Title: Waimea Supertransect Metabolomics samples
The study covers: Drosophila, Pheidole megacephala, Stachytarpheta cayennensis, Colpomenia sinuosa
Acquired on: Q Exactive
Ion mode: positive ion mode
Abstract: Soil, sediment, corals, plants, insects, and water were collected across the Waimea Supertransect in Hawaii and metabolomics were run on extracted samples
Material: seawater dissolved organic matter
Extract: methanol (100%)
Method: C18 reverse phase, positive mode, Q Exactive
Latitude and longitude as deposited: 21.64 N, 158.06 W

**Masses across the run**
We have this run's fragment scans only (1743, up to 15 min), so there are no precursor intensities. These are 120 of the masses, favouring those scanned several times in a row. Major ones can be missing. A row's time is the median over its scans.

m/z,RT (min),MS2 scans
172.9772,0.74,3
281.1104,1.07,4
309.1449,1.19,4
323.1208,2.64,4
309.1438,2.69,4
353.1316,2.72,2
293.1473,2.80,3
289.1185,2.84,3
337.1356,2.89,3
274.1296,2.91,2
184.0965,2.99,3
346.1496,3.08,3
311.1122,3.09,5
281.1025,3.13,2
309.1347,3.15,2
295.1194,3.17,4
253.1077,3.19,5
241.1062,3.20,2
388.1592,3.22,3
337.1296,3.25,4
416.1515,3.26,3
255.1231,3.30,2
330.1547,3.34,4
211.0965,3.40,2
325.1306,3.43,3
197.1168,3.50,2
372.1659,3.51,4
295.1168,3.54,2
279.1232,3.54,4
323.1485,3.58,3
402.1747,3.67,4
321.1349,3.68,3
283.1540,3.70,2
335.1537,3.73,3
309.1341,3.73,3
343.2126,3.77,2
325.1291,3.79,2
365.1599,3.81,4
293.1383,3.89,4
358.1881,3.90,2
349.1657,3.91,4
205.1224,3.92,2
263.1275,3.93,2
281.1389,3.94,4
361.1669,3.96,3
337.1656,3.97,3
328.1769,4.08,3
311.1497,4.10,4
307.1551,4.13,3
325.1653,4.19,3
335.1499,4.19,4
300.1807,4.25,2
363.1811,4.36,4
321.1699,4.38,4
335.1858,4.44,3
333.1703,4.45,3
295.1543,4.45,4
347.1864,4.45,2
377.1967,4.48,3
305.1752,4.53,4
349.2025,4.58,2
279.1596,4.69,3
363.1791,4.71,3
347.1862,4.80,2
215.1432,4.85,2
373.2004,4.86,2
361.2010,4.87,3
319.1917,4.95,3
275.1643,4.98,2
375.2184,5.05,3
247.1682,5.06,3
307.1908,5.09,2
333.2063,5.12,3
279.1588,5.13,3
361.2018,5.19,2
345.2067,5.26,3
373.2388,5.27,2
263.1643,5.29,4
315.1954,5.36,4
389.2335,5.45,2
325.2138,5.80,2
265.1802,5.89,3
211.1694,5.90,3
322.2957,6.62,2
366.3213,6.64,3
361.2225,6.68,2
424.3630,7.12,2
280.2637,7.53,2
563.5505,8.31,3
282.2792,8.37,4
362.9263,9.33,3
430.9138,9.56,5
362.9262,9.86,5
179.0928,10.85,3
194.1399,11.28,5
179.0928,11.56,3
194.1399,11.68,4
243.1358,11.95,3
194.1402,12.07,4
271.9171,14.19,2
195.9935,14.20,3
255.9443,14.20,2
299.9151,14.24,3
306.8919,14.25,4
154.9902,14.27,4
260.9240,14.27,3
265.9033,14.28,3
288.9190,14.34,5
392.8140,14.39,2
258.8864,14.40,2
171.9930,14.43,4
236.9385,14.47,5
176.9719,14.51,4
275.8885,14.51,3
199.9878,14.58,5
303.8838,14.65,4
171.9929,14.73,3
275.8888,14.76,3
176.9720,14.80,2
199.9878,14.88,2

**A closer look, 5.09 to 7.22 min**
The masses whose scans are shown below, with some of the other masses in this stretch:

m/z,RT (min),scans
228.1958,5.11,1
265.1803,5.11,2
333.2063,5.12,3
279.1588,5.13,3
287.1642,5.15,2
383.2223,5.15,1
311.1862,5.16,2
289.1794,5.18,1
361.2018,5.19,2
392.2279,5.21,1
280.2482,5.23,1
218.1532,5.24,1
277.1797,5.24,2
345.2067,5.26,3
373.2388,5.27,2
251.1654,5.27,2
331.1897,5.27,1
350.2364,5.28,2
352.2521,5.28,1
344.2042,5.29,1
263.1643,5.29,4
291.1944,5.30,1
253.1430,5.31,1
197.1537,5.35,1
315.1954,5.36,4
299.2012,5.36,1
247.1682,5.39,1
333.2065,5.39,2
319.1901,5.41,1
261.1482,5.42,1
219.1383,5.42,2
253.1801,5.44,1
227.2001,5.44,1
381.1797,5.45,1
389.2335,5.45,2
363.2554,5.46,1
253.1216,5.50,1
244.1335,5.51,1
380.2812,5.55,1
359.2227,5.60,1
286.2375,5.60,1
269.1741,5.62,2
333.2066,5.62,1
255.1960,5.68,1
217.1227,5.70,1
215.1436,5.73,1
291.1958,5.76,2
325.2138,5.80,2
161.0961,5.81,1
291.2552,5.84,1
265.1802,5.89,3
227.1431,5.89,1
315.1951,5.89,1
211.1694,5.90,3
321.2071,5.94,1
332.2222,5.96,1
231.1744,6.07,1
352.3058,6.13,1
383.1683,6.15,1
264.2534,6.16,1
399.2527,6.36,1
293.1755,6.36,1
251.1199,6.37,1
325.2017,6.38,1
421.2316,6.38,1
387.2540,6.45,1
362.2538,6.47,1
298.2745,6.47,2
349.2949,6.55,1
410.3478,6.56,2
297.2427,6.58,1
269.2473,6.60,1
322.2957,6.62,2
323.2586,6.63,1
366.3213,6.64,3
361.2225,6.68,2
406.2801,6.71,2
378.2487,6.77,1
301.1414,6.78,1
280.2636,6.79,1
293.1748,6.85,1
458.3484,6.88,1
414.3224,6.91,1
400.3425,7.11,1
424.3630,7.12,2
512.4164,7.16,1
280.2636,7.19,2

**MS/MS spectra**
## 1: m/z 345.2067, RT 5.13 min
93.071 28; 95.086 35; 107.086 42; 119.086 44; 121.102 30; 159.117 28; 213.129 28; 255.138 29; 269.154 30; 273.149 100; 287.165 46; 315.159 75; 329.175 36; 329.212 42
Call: C21H29O4+; most likely C21H28O4 as [M+H]+. No structure assigned. Confidence 0.74.
Annotated peaks: m/z 93.071 C7H9+ | m/z 95.086 C7H11+ | m/z 107.086 C8H11+ | m/z 119.086 C9H11+ | m/z 121.102 C9H13+ | m/z 159.117 C12H15+ | m/z 213.129 C15H17O+ | m/z 255.138 C17H19O2+ (loss of C4H10O2) | m/z 269.154 C18H21O2+ (loss of C3H8O2) | m/z 273.149 C17H21O3+ (loss of C4H8O) | m/z 287.165 C18H23O3+ (loss of C3H6O) | m/z 315.159 C19H23O4+ (loss of C2H6) | m/z 329.175 C20H25O4+ (loss of CH4)
Ranked candidates: 0.07 17,21-dihydroxy-5beta-pregnane-3,11,20-trione, CC12CCC(=O)CC1CCC1C2C(=O)CC2(C)C1CCC2(O)C(=O)CO as [M+H-H2O]+ | 0.04 CC1=C2C(O)C(=O)OC3CC4C(C)(C)C(=O)C=CC4(C)C(CC1)C23C as [M+H]+ | 0.89 something else

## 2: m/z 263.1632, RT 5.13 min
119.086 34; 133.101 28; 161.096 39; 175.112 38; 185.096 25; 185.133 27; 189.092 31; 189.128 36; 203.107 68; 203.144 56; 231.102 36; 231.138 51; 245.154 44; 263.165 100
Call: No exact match. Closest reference: Damsin, C=C1C(=O)OC2C1CCC(C)C1CCC(=O)C12C ([M+H]+ 249.1485), shifted by +14.0157 (+CH2). So [M+H]+ of C16H22O3. Treat the relationship as a lead only.
Annotated peaks: m/z 119.086 C9H11+ | m/z 133.101 C10H13+ | m/z 161.096 C11H13O+ | m/z 175.112 C12H15O+ (loss of C4H8O2) | m/z 185.096 C13H13O+ | m/z 185.133 C14H17+ (loss of C2H6O3) | m/z 189.092 C12H13O2+ (loss of C4H10O) | m/z 189.128 C13H17O+ (loss of C3H6O2) | m/z 203.107 C13H15O2+ (loss of C3H8O) | m/z 203.144 C14H19O+ (loss of C2H4O2) | m/z 231.138 C15H19O2+ (loss of CH4O) | m/z 245.154 C16H21O2+ (loss of H2O) | m/z 263.165 C16H23O3+ precursor

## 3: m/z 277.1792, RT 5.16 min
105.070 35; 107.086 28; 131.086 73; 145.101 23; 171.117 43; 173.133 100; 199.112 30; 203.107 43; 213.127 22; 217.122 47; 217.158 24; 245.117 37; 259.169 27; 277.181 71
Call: Composition C17H25O3+; not identified further. Confidence 1.00.
Annotated peaks: m/z 105.070 C8H9+ | m/z 107.086 C8H11+ | m/z 131.086 C10H11+ | m/z 145.101 C11H13+ | m/z 171.117 C13H15+ | m/z 173.133 C13H17+ | m/z 199.112 C14H15O+ | m/z 203.107 C13H15O2+ (loss of C4H10O) | m/z 213.127 C15H17O+ | m/z 217.122 C14H17O2+ (loss of C3H8O) | m/z 259.169 C17H23O2+ (loss of H2O) | m/z 277.181 C17H25O3+ precursor

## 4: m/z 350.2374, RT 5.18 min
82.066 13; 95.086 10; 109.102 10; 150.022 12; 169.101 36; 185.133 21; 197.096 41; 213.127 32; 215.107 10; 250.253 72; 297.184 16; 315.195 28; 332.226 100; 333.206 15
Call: Ion formula probably C17H36NO4S+. Confidence 0.58.
Annotated peaks: m/z 82.066 C5H8N+ | m/z 95.086 C7H11+ | m/z 109.102 C8H13+ | m/z 150.022 C4H8NO3S+ | m/z 169.101 C13H13+ | m/z 185.133 C14H17+ | m/z 250.253 C17H32N+ | m/z 332.226 C17H34NO3S+ (loss of H2O)

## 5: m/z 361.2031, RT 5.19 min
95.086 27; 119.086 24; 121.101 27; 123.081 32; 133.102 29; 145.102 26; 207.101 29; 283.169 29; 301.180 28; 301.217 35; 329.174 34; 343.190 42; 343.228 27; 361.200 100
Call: Ion formula probably C21H29O5+. Confidence 0.87.
Annotated peaks: m/z 95.086 C7H11+ | m/z 119.086 C9H11+ | m/z 121.101 C9H13+ | m/z 123.081 C8H11O+ | m/z 133.102 C10H13+ | m/z 145.102 C11H13+ | m/z 207.101 C12H15O3+ | m/z 283.169 C19H23O2+ (loss of C2H6O3) | m/z 301.180 C19H25O3+ (loss of C2H4O2) | m/z 329.174 C20H25O4+ (loss of CH4O) | m/z 343.190 C21H27O4+ (loss of H2O) | m/z 361.200 C21H29O5+ precursor
Ranked candidates for C21H28O5 [M+H]+: 0.14 Cortisone, CC12CCC(=O)C=C1CCC1C2C(=O)CC2(C)C1CCC2(O)C(=O)CO | 0.04 sarcrassin E, COC(=O)C1=CC=C(C(C)C)CCC2=CCCC(C)(OC2=O)C(=O)CC1 | 0.82 something else

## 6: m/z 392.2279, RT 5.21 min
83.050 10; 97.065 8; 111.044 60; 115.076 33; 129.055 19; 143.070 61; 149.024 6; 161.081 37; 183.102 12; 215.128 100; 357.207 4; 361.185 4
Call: C18H34NO8+; most likely C18H30O8 as [M+NH4]+. No structure assigned. Confidence 0.99.
Annotated peaks: m/z 83.050 C5H7O+ | m/z 97.065 C6H9O+ | m/z 111.044 C6H7O2+ | m/z 115.076 C6H11O2+ | m/z 129.055 C6H9O3+ | m/z 143.070 C7H11O3+ | m/z 149.024 C8H5O3+ | m/z 161.081 C7H13O4+ | m/z 183.102 C10H15O3+ | m/z 215.128 C11H19O4+ | m/z 361.185 C17H29O8+ (loss of CH5N)
Ranked candidates for C18H30O8 [M+NH4]+: 0.31 COC(=O)CCCCC(=O)OCCCCOC(=O)CCCCC(=O)OC | 0.69 something else

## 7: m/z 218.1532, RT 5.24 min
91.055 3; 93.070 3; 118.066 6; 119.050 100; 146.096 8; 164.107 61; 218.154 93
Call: C14H20NO+; most likely C14H19NO as [M+H]+. No structure assigned. Confidence 0.98. Class: Benzene and substituted derivatives.
Annotated peaks: m/z 118.066 C8H8N+ | m/z 119.050 C8H7O+ (loss of C6H13N) | m/z 146.096 C10H12N+ (loss of C4H8O) | m/z 164.107 C10H14NO+ (loss of C4H6) | m/z 218.154 C14H20NO+ precursor

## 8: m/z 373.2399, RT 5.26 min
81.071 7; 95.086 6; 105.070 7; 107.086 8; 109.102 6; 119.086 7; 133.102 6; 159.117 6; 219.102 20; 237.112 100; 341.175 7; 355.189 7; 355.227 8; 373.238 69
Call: Ion formula probably C23H33O4+. Confidence 0.78.
Annotated peaks: m/z 81.071 C6H9+ | m/z 95.086 C7H11+ | m/z 105.070 C8H9+ | m/z 107.086 C8H11+ | m/z 109.102 C8H13+ | m/z 119.086 C9H11+ | m/z 133.102 C10H13+ | m/z 159.117 C12H15+ | m/z 219.102 C13H15O3+ | m/z 237.112 C13H17O4+ | m/z 355.227 C23H31O3+ (loss of H2O) | m/z 373.238 C23H33O4+ precursor

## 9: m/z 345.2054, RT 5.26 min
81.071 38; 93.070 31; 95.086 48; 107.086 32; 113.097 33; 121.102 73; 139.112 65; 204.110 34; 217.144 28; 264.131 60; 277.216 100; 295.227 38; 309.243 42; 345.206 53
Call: Composition C21H29O4+; not identified further. Confidence 0.93.
Annotated peaks: m/z 81.071 C6H9+ | m/z 93.070 C7H9+ | m/z 95.086 C7H11+ | m/z 107.086 C8H11+ | m/z 113.097 C7H13O+ | m/z 121.102 C9H13+ | m/z 139.112 C9H15O+ | m/z 217.144 C11H21O4+ | m/z 345.206 C21H29O4+ precursor

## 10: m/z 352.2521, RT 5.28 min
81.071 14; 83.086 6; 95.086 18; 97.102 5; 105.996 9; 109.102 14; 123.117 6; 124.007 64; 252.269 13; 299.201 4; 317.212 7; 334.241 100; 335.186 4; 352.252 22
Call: C17H38NO4S+; most likely C17H37NO4S as [M+H]+. No structure assigned. Confidence 0.97. Class: Organic sulfonic acids and derivatives.
Annotated peaks: m/z 81.071 C6H9+ | m/z 83.086 C6H11+ | m/z 95.086 C7H11+ | m/z 97.102 C7H13+ | m/z 105.996 C2H4NO2S+ | m/z 109.102 C8H13+ | m/z 123.117 C9H15+ | m/z 124.007 C2H6NO3S+ | m/z 252.269 C17H34N+ | m/z 334.241 C17H36NO3S+ (loss of H2O) | m/z 352.252 C17H38NO4S+ precursor

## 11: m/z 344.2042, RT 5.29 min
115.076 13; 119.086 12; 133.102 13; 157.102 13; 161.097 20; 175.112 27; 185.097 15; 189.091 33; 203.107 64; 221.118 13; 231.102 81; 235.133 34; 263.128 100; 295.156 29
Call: C17H30NO6+; most likely C17H26O6 as [M+NH4]+. No structure assigned. Confidence 0.95.
Annotated peaks: m/z 115.076 C6H11O2+ | m/z 119.086 C9H11+ | m/z 133.102 C10H13+ | m/z 157.102 C12H13+ | m/z 161.097 C11H13O+ | m/z 175.112 C12H15O+ | m/z 185.097 C13H13O+ | m/z 189.091 C12H13O2+ | m/z 231.102 C14H15O3+ | m/z 235.133 C14H19O3+ | m/z 263.128 C15H19O4+ | m/z 295.156 C16H23O5+

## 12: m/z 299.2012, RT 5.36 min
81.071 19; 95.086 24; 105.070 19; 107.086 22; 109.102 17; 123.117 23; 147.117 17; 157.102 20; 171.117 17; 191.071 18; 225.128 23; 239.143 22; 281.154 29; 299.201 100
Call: Composition C20H27O2+; not identified further. Confidence 1.00.
Annotated peaks: m/z 81.071 C6H9+ | m/z 95.086 C7H11+ | m/z 105.070 C8H9+ | m/z 107.086 C8H11+ | m/z 109.102 C8H13+ | m/z 123.117 C9H15+ | m/z 147.117 C11H15+ | m/z 157.102 C12H13+ | m/z 171.117 C13H15+ | m/z 225.128 C16H17O+ (loss of C4H10O) | m/z 239.143 C17H19O+ (loss of C3H8O) | m/z 299.201 C20H27O2+ precursor

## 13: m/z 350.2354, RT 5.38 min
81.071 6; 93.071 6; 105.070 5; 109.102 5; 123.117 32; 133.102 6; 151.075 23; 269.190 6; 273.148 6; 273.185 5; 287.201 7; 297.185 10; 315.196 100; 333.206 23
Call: Small ions: 133.102 C10H13+, 123.117 C9H15+, 109.102 C8H13+, 105.070 C8H9+, 93.071 C7H9+, 81.071 C6H9+.

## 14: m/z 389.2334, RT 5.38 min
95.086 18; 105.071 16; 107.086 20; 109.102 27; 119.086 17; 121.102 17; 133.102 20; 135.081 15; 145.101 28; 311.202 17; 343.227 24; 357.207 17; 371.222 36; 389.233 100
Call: Composition C23H33O5+; not identified further. Confidence 0.99.
Annotated peaks: m/z 95.086 C7H11+ | m/z 105.071 C8H9+ | m/z 107.086 C8H11+ | m/z 109.102 C8H13+ | m/z 119.086 C9H11+ | m/z 121.102 C9H13+ | m/z 133.102 C10H13+ | m/z 135.081 C9H11O+ | m/z 145.101 C11H13+ | m/z 311.202 C21H27O2+ (loss of C2H6O3) | m/z 343.227 C22H31O3+ (loss of CH2O2) | m/z 357.207 C22H29O4+ (loss of CH4O) | m/z 371.222 C23H31O4+ (loss of H2O) | m/z 389.233 C23H33O5+ precursor

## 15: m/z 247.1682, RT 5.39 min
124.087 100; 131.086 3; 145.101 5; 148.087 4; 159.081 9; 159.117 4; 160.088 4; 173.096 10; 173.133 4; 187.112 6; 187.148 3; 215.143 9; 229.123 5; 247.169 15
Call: Composition C16H23O2+; not identified further.

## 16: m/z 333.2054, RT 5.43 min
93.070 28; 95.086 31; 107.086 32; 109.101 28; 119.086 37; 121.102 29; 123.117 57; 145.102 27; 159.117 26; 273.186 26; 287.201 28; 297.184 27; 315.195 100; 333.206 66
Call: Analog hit: 12,15-dihydroxy-7-methyl-8-oxabicyclo[11.3.0]hexadeca-2,10-dien-9-one | CC1CCCC=CC2CC(O)CC2C(O)C=CC(=O)O1 | [M+H-H2O]+ | delta +70.0419 | +C4H6O. Ion formula C20H29O4+. The formula is firmer than the structure.
Annotated peaks: m/z 93.070 C7H9+ | m/z 95.086 C7H11+ | m/z 107.086 C8H11+ | m/z 109.101 C8H13+ | m/z 119.086 C9H11+ | m/z 121.102 C9H13+ | m/z 123.117 C9H15+ | m/z 145.102 C11H13+ | m/z 159.117 C12H15+ | m/z 273.186 C18H25O2+ (loss of C2H4O2) | m/z 287.201 C19H27O2+ (loss of CH2O2) | m/z 297.184 C20H25O2+ (loss of 2 H2O) | m/z 315.195 C20H27O3+ (loss of H2O) | m/z 333.206 C20H29O4+ precursor

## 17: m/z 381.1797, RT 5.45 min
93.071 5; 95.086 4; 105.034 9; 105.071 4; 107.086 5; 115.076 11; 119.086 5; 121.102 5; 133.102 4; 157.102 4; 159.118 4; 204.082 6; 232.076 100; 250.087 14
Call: C22H25N2O4+; most likely C22H21NO4 as [M+NH4]+. No structure assigned. Confidence 0.90.
Annotated peaks: m/z 93.071 C7H9+ | m/z 105.034 C7H5O+ | m/z 107.086 C8H11+ | m/z 115.076 C6H11O2+ | m/z 119.086 C9H11+ | m/z 121.102 C9H13+ | m/z 133.102 C10H13+ | m/z 157.102 C12H13+ | m/z 204.082 C15H10N+ | m/z 232.076 C16H10NO+ | m/z 250.087 C16H12NO2+
Ranked candidates for C22H21NO4 [M+NH4]+: 0.35 CCC(COC(=O)C(C#N)=C(c1ccccc1)c1ccccc1)CC(=O)O | 0.13 N#CC(C(=O)OCCCCCC(=O)O)=C(c1ccccc1)c1ccccc1 (in silico) | 0.52 something else

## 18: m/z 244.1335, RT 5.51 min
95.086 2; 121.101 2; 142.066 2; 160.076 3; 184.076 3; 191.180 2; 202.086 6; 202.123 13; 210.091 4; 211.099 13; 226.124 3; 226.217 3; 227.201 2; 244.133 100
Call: C15H18NO2+; most likely C15H17NO2 as [M+H]+. No structure assigned. Confidence 1.00.
Annotated peaks: m/z 95.086 C7H11+ | m/z 121.101 C9H13+ | m/z 142.066 C10H8N+ | m/z 160.076 C10H10NO+ (loss of C5H8O) | m/z 184.076 C12H10NO+ (loss of C3H8O) | m/z 202.123 C13H16NO+ (loss of C2H2O) | m/z 210.091 C14H12NO+ | m/z 211.099 C14H13NO+• | m/z 226.124 C15H16NO+ (loss of H2O) | m/z 244.133 C15H18NO2+ precursor

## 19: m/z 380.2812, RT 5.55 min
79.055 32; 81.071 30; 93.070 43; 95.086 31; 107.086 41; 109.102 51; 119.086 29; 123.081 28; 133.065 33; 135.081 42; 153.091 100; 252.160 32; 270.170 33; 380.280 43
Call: C22H38NO4+; most likely C22H37NO4 as [M+H]+. No structure assigned. Confidence 0.76.
Annotated peaks: m/z 79.055 C6H7+ | m/z 81.071 C6H9+ | m/z 93.070 C7H9+ | m/z 95.086 C7H11+ | m/z 107.086 C8H11+ | m/z 109.102 C8H13+ | m/z 119.086 C9H11+ | m/z 123.081 C8H11O+ | m/z 133.065 C9H9O+ | m/z 135.081 C9H11O+ | m/z 153.091 C9H13O2+ | m/z 252.160 C14H22NO3+ | m/z 270.170 C14H24NO4+ | m/z 380.280 C22H38NO4+ precursor

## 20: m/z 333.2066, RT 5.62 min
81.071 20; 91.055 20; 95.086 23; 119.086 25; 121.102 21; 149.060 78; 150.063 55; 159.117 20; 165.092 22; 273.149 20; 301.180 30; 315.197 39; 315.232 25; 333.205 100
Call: C20H29O4+; most likely C20H28O4 as [M+H]+. No structure assigned. Confidence 0.83.
Annotated peaks: m/z 81.071 C6H9+ | m/z 91.055 C7H7+ | m/z 95.086 C7H11+ | m/z 119.086 C9H11+ | m/z 121.102 C9H13+ | m/z 149.060 C9H9O2+ | m/z 159.117 C12H15+ | m/z 165.092 C10H13O2+ | m/z 273.149 C17H21O3+ (loss of C3H8O) | m/z 301.180 C19H25O3+ (loss of CH4O) | m/z 315.197 C20H27O3+ (loss of H2O) | m/z 333.205 C20H29O4+ precursor

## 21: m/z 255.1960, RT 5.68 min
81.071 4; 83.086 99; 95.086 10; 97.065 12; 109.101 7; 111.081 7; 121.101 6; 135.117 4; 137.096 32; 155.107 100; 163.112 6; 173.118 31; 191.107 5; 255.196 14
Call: Composition C15H27O3+; not identified further. Confidence 1.00.
Annotated peaks: m/z 81.071 C6H9+ | m/z 83.086 C6H11+ | m/z 95.086 C7H11+ | m/z 97.065 C6H9O+ | m/z 109.101 C8H13+ | m/z 111.081 C7H11O+ | m/z 121.101 C9H13+ | m/z 135.117 C10H15+ | m/z 137.096 C9H13O+ | m/z 155.107 C9H15O2+ | m/z 173.118 C9H17O3+ (loss of C6H10) | m/z 255.196 C15H27O3+ precursor

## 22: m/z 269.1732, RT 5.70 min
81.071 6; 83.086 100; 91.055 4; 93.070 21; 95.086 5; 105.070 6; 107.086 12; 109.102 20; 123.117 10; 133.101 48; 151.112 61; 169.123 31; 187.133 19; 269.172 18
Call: Ion formula probably C15H25O4+. This ion alone may not settle the call. Confidence 0.71.
Annotated peaks: m/z 81.071 C6H9+ | m/z 83.086 C6H11+ | m/z 91.055 C7H7+ | m/z 93.070 C7H9+ | m/z 95.086 C7H11+ | m/z 105.070 C8H9+ | m/z 107.086 C8H11+ | m/z 109.102 C8H13+ | m/z 123.117 C9H15+ | m/z 133.101 C10H13+ | m/z 151.112 C10H15O+ | m/z 169.123 C10H17O2+ | m/z 187.133 C10H19O3+ (loss of C5H6O)

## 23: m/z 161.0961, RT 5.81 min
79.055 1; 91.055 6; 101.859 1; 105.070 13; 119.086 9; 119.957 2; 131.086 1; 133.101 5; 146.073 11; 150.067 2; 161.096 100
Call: Composition C11H13O+; not identified further. Confidence 1.00.
Annotated peaks: m/z 79.055 C6H7+ (loss of C5H6O) | m/z 91.055 C7H7+ (loss of C4H6O) | m/z 105.070 C8H9+ (loss of C3H4O) | m/z 119.086 C9H11+ (loss of C2H2O) | m/z 131.086 C10H11+ (loss of CH2O) | m/z 133.101 C10H13+ (loss of CO) | m/z 146.073 C10H10O+• | m/z 161.096 C11H13O+ precursor

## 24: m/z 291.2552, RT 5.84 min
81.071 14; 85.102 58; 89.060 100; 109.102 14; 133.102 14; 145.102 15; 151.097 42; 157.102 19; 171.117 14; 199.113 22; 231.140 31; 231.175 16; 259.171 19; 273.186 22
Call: C16H35O4+; most likely C16H34O4 as [M+H]+. No structure assigned. This scan alone may not settle the call. Confidence 0.77.
Annotated peaks: m/z 81.071 C6H9+ | m/z 85.102 C6H13+ | m/z 109.102 C8H13+ | m/z 133.102 C10H13+ | m/z 151.097 C6H15O4+

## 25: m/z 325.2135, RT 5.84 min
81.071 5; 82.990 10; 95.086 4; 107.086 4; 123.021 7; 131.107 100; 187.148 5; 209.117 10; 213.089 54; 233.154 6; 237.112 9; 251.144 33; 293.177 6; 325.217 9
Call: Ion formula probably C22H29O2+. Confidence 0.74.
Annotated peaks: m/z 81.071 C6H9+ | m/z 95.086 C7H11+ | m/z 107.086 C8H11+ | m/z 131.107 C7H15O2+ | m/z 187.148 C14H19+ | m/z 233.154 C15H21O2+ (loss of C7H8) | m/z 251.144 C18H19O+ (loss of C4H10O) | m/z 325.217 C22H29O2+ precursor

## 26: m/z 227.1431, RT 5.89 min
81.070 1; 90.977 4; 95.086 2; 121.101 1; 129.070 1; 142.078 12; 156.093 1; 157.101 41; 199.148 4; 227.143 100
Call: C16H19O+; most likely C16H18O as [M+H]+. No structure assigned. Confidence 0.92.
Annotated peaks: m/z 95.086 C7H11+ | m/z 142.078 C11H10+• | m/z 157.101 C12H13+ (loss of C4H6O) | m/z 199.148 C15H19+ (loss of CO) | m/z 227.143 C16H19O+ precursor
Ranked candidates for C16H18O [M+H]+: 0.36 Cc1cc(C=O)c2c(C)ccc(C(C)C)cc1-2 | 0.04 2,4-dimethyl-7-propan-2-ylazulene-1-carbaldehyde, Cc1ccc(C(C)C)cc2c(C=O)c(C)cc1-2 | 0.60 something else

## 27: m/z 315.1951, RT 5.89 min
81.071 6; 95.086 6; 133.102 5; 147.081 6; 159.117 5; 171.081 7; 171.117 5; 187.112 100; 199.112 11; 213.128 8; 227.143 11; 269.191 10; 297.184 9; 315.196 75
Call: Formula C20H26O3, ion [M+H]+. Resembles 1,4a-dimethyl-9-oxo-7-propan-2-yl-3,4,10,10a-tetrahydro-2H-phenanthrene-1-carboxylic acid (CC(C)c1ccc2c(c1)C(=O)CC1C(C)(C(=O)O)CCCC21C) but not peak for peak; possibly an isomer.
Annotated peaks: m/z 81.071 C6H9+ | m/z 133.102 C10H13+ | m/z 147.081 C10H11O+ | m/z 159.117 C12H15+ | m/z 171.081 C12H11O+ | m/z 171.117 C13H15+ | m/z 187.112 C13H15O+ | m/z 199.112 C14H15O+ | m/z 213.128 C15H17O+ | m/z 227.143 C16H19O+ (loss of C4H8O2) | m/z 269.191 C19H25O+ (loss of CH2O2) | m/z 315.196 C20H27O3+ precursor

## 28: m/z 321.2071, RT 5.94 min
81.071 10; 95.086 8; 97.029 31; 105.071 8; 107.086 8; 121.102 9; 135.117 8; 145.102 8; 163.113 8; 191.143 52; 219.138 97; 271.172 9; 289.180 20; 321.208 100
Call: Composition C19H29O4+; not identified further. Confidence 1.00.
Annotated peaks: m/z 81.071 C6H9+ | m/z 95.086 C7H11+ | m/z 97.029 C5H5O2+ | m/z 105.071 C8H9+ | m/z 107.086 C8H11+ | m/z 121.102 C9H13+ | m/z 135.117 C10H15+ | m/z 145.102 C11H13+ | m/z 163.113 C11H15O+ | m/z 191.143 C13H19O+ | m/z 219.138 C14H19O2+ | m/z 271.172 C18H23O2+ | m/z 289.180 C18H25O3+ (loss of CH4O) | m/z 321.208 C19H29O4+ precursor

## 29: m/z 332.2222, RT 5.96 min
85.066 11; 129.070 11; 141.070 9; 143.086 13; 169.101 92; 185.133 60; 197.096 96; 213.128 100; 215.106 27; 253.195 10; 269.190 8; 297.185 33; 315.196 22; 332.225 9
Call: Comes out with scan 27, and together they fit one molecule, C20H26O3, as [M+H]+ there and [M+NH4]+ here. So this ion is probably C20H30NO3+.
Annotated peaks: m/z 85.066 C5H9O+ | m/z 129.070 C10H9+ | m/z 141.070 C11H9+ | m/z 143.086 C11H11+ | m/z 169.101 C13H13+ | m/z 185.133 C14H17+ | m/z 213.128 C15H17O+ | m/z 215.106 C14H15O2+ | m/z 253.195 C19H25+ (loss of CH5NO3) | m/z 269.190 C19H25O+ (loss of CH5NO2) | m/z 297.185 C20H25O2+ (loss of H2O + NH3) | m/z 315.196 C20H27O3+ (loss of NH3) | m/z 332.225 C20H30NO3+ precursor

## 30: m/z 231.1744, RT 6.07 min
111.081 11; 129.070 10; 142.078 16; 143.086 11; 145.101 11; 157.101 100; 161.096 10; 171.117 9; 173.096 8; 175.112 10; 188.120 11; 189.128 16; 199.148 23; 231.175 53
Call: Composition C16H23O+; not identified further. Confidence 1.00.
Annotated peaks: m/z 111.081 C7H11O+ | m/z 129.070 C10H9+ | m/z 142.078 C11H10+• | m/z 143.086 C11H11+ (loss of C5H12O) | m/z 145.101 C11H13+ (loss of C5H10O) | m/z 157.101 C12H13+ (loss of C4H10O) | m/z 161.096 C11H13O+ (loss of C5H10) | m/z 171.117 C13H15+ (loss of C3H8O) | m/z 173.096 C12H13O+ (loss of C4H10) | m/z 175.112 C12H15O+ (loss of C4H8) | m/z 188.120 C13H16O+• | m/z 189.128 C13H17O+ (loss of C3H6) | m/z 199.148 C15H19+ (loss of CH4O) | m/z 231.175 C16H23O+ precursor

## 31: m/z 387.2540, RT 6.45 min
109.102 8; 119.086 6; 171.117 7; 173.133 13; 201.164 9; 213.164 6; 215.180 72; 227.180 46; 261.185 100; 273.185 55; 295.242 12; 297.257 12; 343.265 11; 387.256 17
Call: Ion formula probably C24H35O4+. Confidence 0.77.
Annotated peaks: m/z 109.102 C8H13+ | m/z 119.086 C9H11+ | m/z 171.117 C13H15+ | m/z 173.133 C13H17+ | m/z 201.164 C15H21+ | m/z 213.164 C16H21+ | m/z 215.180 C16H23+ | m/z 227.180 C17H23+ | m/z 261.185 C17H25O2+ | m/z 273.185 C18H25O2+ | m/z 295.242 C22H31+ (loss of C2H4O4) | m/z 297.257 C22H33+ (loss of C2H2O4) | m/z 343.265 C23H35O2+ (loss of CO2) | m/z 387.256 C24H35O4+ precursor

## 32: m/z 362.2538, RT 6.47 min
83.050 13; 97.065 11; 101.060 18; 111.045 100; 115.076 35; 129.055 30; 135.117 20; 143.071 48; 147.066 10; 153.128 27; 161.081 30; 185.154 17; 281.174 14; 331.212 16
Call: C18H36NO6+; most likely C18H32O6 as [M+NH4]+. No structure assigned. Confidence 1.00. Class: Fatty Acyls.
Annotated peaks: m/z 83.050 C5H7O+ | m/z 97.065 C6H9O+ | m/z 101.060 C5H9O2+ | m/z 111.045 C6H7O2+ | m/z 115.076 C6H11O2+ | m/z 129.055 C6H9O3+ | m/z 135.117 C10H15+ | m/z 143.071 C7H11O3+ | m/z 147.066 C6H11O4+ | m/z 153.128 C10H17O+ | m/z 161.081 C7H13O4+ | m/z 185.154 C11H21O2+ | m/z 281.174 C16H25O4+ | m/z 331.212 C17H31O6+ (loss of CH5N)

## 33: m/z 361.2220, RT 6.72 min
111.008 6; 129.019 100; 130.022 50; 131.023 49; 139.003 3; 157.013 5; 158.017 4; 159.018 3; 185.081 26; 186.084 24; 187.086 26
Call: [M+H]+ of C18H32O7: Tributyl citrate, CCCCOC(=O)CC(O)(CC(=O)OCCCC)C(=O)OCCCC, or an isomer much like it. Much of the strong signal is not assigned to this ion.

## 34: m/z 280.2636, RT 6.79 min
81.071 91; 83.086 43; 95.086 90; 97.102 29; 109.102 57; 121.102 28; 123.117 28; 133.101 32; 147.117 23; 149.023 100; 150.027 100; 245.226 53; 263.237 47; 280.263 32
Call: Composition C18H34NO+; not identified further. Confidence 0.96.
Annotated peaks: m/z 81.071 C6H9+ | m/z 83.086 C6H11+ | m/z 95.086 C7H11+ | m/z 97.102 C7H13+ | m/z 109.102 C8H13+ | m/z 121.102 C9H13+ | m/z 123.117 C9H15+ | m/z 133.101 C10H13+ | m/z 147.117 C11H15+ | m/z 245.226 C18H29+ (loss of H2O + NH3) | m/z 263.237 C18H31O+ (loss of NH3) | m/z 280.263 C18H34NO+ precursor

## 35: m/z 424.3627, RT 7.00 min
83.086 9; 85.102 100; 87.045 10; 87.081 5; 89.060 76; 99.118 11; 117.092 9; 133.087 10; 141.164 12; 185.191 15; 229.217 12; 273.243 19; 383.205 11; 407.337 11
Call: [M+NH4]+ of C22H46O6; probably Laureth-5, CCCCCCCCCCCCOCCOCCOCCOCCOCCO or a near isomer. Confidence 0.70. Class: Organooxygen compounds.
Annotated peaks: m/z 83.086 C6H11+ | m/z 85.102 C6H13+ | m/z 87.045 C4H7O2+ | m/z 87.081 C5H11O+ | m/z 99.118 C7H15+ | m/z 117.092 C6H13O2+ | m/z 141.164 C10H21+ | m/z 185.191 C12H25O+ | m/z 229.217 C14H29O2+ | m/z 407.337 C22H47O6+ (loss of NH3)

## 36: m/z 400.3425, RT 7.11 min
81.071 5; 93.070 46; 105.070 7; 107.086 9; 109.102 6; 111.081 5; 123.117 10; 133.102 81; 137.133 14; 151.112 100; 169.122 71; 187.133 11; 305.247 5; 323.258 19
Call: Composition C23H46NO4+; not identified further. Confidence 0.99.
Annotated peaks: m/z 81.071 C6H9+ | m/z 93.070 C7H9+ | m/z 105.070 C8H9+ | m/z 107.086 C8H11+ | m/z 109.102 C8H13+ | m/z 111.081 C7H11O+ | m/z 123.117 C9H15+ | m/z 133.102 C10H13+ | m/z 137.133 C10H17+ | m/z 151.112 C10H15O+ | m/z 169.122 C10H17O2+ | m/z 187.133 C10H19O3+ | m/z 323.258 C20H35O3+

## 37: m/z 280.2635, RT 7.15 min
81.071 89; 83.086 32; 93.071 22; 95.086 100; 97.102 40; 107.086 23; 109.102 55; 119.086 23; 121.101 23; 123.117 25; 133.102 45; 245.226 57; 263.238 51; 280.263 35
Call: Likely the lipid FA 18:2 amide (C18H33NO, [M+H]+). Confidence 0.79.
Annotated peaks: m/z 81.071 C6H9+ | m/z 83.086 C6H11+ | m/z 93.071 C7H9+ | m/z 95.086 C7H11+ | m/z 97.102 C7H13+ | m/z 107.086 C8H11+ | m/z 109.102 C8H13+ | m/z 119.086 C9H11+ | m/z 121.101 C9H13+ | m/z 123.117 C9H15+ | m/z 133.102 C10H13+ | m/z 245.226 C18H29+ (loss of H2O + NH3) | m/z 263.238 C18H31O+ (loss of NH3) | m/z 280.263 C18H34NO+ precursor

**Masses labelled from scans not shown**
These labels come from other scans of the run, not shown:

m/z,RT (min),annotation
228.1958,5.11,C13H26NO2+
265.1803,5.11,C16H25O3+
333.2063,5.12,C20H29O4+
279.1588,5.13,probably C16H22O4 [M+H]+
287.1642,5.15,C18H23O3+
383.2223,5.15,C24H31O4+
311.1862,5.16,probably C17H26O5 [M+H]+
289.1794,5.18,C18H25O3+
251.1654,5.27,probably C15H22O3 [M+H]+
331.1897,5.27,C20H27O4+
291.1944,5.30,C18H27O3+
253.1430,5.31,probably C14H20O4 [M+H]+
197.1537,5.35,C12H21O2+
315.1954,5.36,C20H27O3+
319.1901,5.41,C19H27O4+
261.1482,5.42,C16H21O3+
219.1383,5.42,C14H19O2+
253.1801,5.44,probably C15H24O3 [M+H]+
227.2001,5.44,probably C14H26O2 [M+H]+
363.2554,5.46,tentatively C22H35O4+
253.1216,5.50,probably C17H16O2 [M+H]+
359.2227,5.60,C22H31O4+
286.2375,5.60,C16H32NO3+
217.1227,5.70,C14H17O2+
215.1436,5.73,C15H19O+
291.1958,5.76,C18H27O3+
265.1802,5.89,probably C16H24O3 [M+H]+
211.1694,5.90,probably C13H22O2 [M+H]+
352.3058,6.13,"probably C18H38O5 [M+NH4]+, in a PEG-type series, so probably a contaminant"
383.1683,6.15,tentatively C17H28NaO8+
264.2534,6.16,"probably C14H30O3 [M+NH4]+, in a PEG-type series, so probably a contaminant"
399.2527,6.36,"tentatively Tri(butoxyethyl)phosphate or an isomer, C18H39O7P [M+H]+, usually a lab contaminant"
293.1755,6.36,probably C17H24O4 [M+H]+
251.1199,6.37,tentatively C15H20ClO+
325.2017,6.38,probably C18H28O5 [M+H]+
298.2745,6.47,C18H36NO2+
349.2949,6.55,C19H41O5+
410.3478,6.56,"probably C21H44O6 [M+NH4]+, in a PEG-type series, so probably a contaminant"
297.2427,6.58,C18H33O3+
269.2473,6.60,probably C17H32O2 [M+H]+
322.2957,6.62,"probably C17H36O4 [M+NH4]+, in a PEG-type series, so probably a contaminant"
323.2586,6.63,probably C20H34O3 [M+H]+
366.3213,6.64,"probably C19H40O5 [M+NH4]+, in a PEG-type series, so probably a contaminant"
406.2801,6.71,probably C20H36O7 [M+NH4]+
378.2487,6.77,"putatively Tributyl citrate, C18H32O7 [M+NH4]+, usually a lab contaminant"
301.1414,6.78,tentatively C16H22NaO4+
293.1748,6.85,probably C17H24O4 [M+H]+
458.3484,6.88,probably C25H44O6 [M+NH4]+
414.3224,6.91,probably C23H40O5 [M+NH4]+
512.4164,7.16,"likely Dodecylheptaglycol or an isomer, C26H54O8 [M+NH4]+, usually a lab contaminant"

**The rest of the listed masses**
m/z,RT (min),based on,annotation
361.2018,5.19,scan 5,tentatively C21H29O5+
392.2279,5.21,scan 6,probably C18H30O8 [M+NH4]+
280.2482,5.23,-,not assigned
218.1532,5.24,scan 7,probably C14H19NO [M+H]+
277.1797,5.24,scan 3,C17H25O3+
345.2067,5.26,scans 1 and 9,probably C21H28O4 [M+H]+
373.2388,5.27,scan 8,tentatively C23H33O4+
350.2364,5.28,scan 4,tentatively C17H36NO4S+
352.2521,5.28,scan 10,probably C17H37NO4S [M+H]+
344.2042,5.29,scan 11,probably C17H26O6 [M+NH4]+
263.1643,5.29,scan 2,probably C16H22O3 [M+H]+
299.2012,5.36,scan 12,C20H27O2+
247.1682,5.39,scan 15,probably C16H23O2+
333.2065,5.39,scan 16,C20H29O4+
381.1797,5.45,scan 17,probably C22H21NO4 [M+NH4]+
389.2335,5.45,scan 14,C23H33O5+
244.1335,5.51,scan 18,probably C15H17NO2 [M+H]+
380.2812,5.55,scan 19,probably C22H37NO4 [M+H]+
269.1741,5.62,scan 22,tentatively C15H25O4+
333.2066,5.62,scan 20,probably C20H28O4 [M+H]+
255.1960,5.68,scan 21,C15H27O3+
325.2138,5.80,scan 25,tentatively C22H29O2+
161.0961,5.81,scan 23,C11H13O+
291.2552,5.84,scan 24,probably C16H34O4 [M+H]+
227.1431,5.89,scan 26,probably C16H18O [M+H]+
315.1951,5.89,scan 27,"tentatively 1,4a-dimethyl-9-oxo-7-propan-2-yl-3,4,10,10a-tetrahydro-2H-phenanthrene-1-carboxylic acid or an isomer, C20H26O3 [M+H]+"
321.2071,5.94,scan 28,C19H29O4+
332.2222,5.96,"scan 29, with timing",probably [M+NH4]+ of the molecule that gives 315.1951 (C20H26O3)
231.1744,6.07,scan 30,C16H23O+
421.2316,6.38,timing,"probably [M+Na]+ of the molecule that gives 399.2527 (tentatively Tri(butoxyethyl)phosphate or an isomer), usually a lab contaminant"
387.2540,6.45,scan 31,tentatively C24H35O4+
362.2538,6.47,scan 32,probably C18H32O6 [M+NH4]+
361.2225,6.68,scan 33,"likely Tributyl citrate or an isomer, C18H32O7 [M+H]+ (the spectrum may be mixed), usually a lab contaminant"
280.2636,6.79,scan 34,C18H34NO+
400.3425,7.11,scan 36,C23H46NO4+
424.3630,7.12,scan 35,"likely Laureth-5 or an isomer, C22H46O6 [M+NH4]+, usually a lab contaminant"
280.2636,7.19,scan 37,"likely FA 18:2 amide, C18H33NO [M+H]+"

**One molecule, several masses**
- At 5.89 min, 2 masses probably come from one molecule, tentatively 1,4a-dimethyl-9-oxo-7-propan-2-yl-3,4,10,10a-tetrahydro-2H-phenanthrene-1-carboxylic acid or an isomer (C20H26O3): 315.1951 [M+H]+ and 332.2222 [M+NH4]+.
- At 6.36 min, 2 masses probably come from one molecule, tentatively Tri(butoxyethyl)phosphate or an isomer (C18H39O7P), usually a lab contaminant: 399.2527 [M+H]+ and 421.2316 [M+Na]+.